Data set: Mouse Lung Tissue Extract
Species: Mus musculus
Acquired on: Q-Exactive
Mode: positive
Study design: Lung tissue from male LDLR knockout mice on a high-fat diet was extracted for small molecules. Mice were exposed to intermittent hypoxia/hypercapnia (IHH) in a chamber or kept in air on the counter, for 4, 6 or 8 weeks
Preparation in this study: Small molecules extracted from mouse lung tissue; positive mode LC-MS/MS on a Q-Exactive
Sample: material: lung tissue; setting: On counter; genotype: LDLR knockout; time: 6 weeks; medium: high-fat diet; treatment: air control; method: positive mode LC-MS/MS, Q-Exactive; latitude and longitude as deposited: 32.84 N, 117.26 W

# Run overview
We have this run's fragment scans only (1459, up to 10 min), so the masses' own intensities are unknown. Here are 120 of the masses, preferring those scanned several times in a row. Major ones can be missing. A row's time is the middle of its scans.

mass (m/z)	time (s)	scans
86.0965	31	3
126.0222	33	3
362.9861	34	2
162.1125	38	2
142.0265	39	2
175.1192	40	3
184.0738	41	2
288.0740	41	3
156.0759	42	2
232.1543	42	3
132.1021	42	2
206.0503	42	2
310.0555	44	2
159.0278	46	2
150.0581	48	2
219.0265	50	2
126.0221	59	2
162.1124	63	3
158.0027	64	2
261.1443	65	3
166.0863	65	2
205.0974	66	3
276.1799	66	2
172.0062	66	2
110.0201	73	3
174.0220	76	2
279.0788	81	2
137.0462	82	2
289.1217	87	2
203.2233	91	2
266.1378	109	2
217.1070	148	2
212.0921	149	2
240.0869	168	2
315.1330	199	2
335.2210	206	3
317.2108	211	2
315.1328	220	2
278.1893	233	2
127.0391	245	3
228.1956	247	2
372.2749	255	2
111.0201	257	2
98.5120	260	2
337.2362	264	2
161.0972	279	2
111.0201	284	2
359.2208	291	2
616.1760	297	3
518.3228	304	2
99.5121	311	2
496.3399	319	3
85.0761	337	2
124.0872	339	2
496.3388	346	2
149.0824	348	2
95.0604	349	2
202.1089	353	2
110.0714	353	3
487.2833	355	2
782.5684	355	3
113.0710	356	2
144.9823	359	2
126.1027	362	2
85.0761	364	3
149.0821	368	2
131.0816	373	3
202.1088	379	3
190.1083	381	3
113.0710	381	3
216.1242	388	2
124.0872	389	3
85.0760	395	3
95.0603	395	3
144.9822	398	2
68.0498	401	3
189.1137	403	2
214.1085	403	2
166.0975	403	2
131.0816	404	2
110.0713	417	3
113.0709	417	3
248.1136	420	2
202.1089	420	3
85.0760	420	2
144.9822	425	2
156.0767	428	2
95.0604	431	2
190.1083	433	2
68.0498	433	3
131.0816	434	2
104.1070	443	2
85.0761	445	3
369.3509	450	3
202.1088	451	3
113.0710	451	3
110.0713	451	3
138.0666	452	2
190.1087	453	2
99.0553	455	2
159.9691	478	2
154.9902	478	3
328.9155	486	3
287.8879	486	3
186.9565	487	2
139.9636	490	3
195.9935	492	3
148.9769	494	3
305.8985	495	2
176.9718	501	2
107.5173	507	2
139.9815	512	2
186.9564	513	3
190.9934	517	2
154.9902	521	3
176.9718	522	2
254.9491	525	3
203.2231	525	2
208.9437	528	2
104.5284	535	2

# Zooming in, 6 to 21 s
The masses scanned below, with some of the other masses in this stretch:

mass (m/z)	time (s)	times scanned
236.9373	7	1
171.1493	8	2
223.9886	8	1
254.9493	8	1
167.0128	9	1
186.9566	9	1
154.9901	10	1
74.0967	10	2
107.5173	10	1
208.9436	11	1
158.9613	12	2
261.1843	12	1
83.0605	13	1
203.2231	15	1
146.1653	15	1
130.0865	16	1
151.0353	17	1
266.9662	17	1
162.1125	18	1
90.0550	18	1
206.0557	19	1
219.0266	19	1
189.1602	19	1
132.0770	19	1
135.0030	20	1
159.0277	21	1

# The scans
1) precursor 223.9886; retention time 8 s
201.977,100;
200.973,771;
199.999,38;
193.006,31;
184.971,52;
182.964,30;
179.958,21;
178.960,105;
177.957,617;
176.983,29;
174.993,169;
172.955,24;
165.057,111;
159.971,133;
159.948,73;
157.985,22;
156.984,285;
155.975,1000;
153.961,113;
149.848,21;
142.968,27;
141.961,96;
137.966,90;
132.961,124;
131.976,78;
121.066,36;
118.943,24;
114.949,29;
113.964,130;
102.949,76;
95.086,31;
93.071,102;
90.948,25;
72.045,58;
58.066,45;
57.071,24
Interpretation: Likely inorganic or metal-containing ion. Confidence 0.80.

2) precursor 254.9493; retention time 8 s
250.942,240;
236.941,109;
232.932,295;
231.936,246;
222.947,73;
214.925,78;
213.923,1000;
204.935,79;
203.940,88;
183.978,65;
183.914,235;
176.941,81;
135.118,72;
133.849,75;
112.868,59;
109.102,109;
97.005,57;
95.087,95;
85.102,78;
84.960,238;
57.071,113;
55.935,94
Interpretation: Likely inorganic or metal-containing ion. Confidence 0.80.

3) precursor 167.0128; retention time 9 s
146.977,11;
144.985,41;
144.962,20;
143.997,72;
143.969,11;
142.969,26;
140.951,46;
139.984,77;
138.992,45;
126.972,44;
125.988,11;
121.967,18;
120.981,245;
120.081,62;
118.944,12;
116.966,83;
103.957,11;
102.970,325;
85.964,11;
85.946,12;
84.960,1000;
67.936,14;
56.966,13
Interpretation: Likely inorganic or metal-containing ion. Confidence 0.80.

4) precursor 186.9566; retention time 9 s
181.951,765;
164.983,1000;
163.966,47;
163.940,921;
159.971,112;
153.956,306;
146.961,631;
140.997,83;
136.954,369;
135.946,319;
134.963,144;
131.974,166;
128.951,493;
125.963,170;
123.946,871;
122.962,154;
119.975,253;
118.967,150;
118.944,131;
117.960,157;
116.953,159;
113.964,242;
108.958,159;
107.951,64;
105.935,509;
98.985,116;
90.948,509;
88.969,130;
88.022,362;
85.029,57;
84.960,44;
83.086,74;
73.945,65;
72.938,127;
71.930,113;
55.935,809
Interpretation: Likely inorganic or metal-containing ion. Confidence 0.80.

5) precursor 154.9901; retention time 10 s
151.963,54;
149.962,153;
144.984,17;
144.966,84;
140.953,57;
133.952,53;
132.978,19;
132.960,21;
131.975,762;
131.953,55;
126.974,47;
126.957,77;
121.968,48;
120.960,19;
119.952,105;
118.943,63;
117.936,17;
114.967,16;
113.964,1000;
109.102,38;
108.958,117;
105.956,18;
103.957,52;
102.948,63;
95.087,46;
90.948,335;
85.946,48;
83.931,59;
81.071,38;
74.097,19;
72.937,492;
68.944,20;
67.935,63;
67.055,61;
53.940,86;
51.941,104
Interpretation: Likely inorganic or metal-containing ion. Confidence 0.80.

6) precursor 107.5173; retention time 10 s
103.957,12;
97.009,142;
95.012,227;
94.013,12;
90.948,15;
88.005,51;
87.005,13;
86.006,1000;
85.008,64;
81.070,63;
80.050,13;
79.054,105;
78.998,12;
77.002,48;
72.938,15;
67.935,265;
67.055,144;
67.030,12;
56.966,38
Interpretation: No annotation.

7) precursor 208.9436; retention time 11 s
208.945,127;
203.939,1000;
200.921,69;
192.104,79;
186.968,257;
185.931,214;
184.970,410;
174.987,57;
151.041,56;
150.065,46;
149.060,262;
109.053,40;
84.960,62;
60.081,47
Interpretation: Likely inorganic or metal-containing ion. Confidence 0.80.

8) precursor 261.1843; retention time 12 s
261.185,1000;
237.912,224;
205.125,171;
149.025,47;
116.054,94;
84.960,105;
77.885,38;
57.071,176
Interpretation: Tentative composition C17H25O2+. This scan alone may not settle the call.

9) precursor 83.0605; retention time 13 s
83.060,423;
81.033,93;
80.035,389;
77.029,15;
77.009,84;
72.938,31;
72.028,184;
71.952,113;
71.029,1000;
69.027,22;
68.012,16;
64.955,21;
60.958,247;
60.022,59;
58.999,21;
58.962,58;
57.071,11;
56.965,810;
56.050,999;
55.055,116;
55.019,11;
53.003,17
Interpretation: Ion formula C4H7N2+; adduct and structure open. This scan alone may not settle the call. Some main peaks are unassigned, so the spectrum may be mixed.

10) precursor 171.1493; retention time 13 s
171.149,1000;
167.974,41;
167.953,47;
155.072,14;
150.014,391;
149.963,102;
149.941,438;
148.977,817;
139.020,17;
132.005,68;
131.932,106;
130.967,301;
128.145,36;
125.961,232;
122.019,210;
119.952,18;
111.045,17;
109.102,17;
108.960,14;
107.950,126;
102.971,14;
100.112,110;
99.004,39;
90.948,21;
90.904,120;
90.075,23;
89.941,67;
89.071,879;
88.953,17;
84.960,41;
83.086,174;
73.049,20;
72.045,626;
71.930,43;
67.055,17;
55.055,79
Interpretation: Tentative composition C9H19N2O+. This scan alone may not settle the call. Some main peaks are unassigned, so the spectrum may be mixed.

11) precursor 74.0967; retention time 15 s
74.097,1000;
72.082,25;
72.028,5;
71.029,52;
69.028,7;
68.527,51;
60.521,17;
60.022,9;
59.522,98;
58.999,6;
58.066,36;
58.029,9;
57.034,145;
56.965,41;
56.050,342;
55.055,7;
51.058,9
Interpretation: C4H12N+; most likely C4H11N as [M+H]+. No structure assigned.

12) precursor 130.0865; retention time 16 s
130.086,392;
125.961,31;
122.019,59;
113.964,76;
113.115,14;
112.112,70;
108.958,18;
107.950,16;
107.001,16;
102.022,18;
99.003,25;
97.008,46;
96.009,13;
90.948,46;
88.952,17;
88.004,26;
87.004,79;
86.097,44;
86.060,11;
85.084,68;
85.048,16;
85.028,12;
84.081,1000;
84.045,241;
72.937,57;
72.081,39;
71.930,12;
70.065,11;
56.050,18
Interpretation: C6H12NO2+; most likely C6H11NO2 as [M+H]+. No structure assigned. Confidence 0.93.
Candidates for C6H11NO2 [M+H]+, with the chance of each:
Pipecolic acid, O=C(O)C1CCCCN1 0.17
N-Methyl-L-proline, CN1CCCC1C(=O)O 0.04
4-Methyl-2-pyroolidine carboxylic acid, CC1CNC(C(=O)O)C1 0.04
something else 0.75
Fragment ions:
m/z 130.086 precursor
m/z 86.097 C5H12N+ (CO2 lost)
m/z 84.081 C5H10N+ (CH2O2 lost)
m/z 84.045 C4H6NO+ (C2H6O lost)

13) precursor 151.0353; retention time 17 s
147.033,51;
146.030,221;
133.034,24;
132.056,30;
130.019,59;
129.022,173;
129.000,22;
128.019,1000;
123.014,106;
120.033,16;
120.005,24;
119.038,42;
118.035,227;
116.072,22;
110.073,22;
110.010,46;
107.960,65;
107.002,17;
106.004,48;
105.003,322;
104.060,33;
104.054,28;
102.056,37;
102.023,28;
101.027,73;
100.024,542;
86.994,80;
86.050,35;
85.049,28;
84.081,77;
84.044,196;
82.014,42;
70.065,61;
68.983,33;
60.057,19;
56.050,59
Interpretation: Probably not a sample metabolite as such: magnesium adduct ion, MgC5H7N2O2+. Confidence 0.79.

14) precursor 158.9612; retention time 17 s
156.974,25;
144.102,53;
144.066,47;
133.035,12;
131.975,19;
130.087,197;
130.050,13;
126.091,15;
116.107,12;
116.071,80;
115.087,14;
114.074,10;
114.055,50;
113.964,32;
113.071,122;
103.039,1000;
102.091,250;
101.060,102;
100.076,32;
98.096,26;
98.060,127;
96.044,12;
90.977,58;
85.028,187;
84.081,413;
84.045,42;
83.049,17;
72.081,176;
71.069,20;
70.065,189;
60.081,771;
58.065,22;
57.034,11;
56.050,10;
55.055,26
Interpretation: Probably not a sample metabolite as such: iron adduct ion, FeC3H5NO3+. This scan alone may not settle the call. Confidence 0.95.

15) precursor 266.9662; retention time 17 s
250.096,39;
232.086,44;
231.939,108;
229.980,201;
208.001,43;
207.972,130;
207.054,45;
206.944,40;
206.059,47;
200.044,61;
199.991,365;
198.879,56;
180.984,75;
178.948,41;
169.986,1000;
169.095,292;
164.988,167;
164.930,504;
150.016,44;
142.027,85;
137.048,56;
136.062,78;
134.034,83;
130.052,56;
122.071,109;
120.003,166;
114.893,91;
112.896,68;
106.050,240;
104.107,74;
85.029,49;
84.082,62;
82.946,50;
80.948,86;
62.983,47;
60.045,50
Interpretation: Tentative composition C3H9O10P2+. This scan alone may not settle the call. Some main peaks are unassigned, so the spectrum may be mixed.

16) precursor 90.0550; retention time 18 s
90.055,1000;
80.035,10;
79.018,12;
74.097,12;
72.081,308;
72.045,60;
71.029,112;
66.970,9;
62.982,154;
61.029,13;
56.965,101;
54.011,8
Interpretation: Ion formula C3H8NO2+; adduct and structure open. Possibly formed in the source.

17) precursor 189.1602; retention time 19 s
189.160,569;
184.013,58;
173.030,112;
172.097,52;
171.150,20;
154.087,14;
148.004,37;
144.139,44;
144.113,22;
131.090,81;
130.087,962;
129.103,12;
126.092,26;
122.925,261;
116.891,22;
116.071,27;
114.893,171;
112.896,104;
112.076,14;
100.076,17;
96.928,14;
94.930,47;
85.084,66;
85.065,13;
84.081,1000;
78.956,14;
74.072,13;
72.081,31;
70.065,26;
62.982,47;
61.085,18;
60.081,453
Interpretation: Ion formula C9H21N2O2+; adduct and structure open. Confidence 1.00. Likely class: Carboxylic acids and derivatives.
Fragment ions:
m/z 189.160 precursor
m/z 144.139 C8H18NO+ (CH3NO lost)
m/z 130.087 C6H12NO2+ (C3H9N lost)
m/z 84.081 C5H10N+ (C4H11NO2 lost)
m/z 60.081 C3H10N+ (C6H11NO2 lost)

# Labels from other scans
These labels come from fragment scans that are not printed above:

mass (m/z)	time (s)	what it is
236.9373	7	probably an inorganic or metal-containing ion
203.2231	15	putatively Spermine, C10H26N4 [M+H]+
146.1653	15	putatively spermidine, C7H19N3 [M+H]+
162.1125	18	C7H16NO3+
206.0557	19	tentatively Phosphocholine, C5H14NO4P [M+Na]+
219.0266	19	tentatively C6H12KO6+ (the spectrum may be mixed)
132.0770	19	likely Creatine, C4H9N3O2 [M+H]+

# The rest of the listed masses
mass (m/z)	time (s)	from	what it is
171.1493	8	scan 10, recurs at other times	tentatively C9H19N2O+ (the spectrum may be mixed) (perhaps background, or a peak's tail)
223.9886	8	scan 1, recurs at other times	probably an inorganic or metal-containing ion (perhaps background, or a peak's tail)
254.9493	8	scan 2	probably an inorganic or metal-containing ion
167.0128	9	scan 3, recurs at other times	probably an inorganic or metal-containing ion (perhaps background, or a peak's tail)
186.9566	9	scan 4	probably an inorganic or metal-containing ion
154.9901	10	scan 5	probably an inorganic or metal-containing ion
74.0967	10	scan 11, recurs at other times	probably C4H11N [M+H]+ (perhaps background, or a peak's tail)
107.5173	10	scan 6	unassigned
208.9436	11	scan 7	probably an inorganic or metal-containing ion
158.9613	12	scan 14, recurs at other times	probably an iron adduct ion (perhaps background, or a peak's tail)
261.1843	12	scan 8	tentatively C17H25O2+
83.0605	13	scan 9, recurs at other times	probably C4H7N2+ (the spectrum may be mixed) (perhaps background, or a peak's tail)
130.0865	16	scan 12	probably C6H11NO2 [M+H]+
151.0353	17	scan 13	probably a magnesium adduct ion
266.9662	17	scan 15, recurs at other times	tentatively C3H9O10P2+ (the spectrum may be mixed) (perhaps background, or a peak's tail)
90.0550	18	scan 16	probably C3H8NO2+
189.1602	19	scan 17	C9H21N2O2+
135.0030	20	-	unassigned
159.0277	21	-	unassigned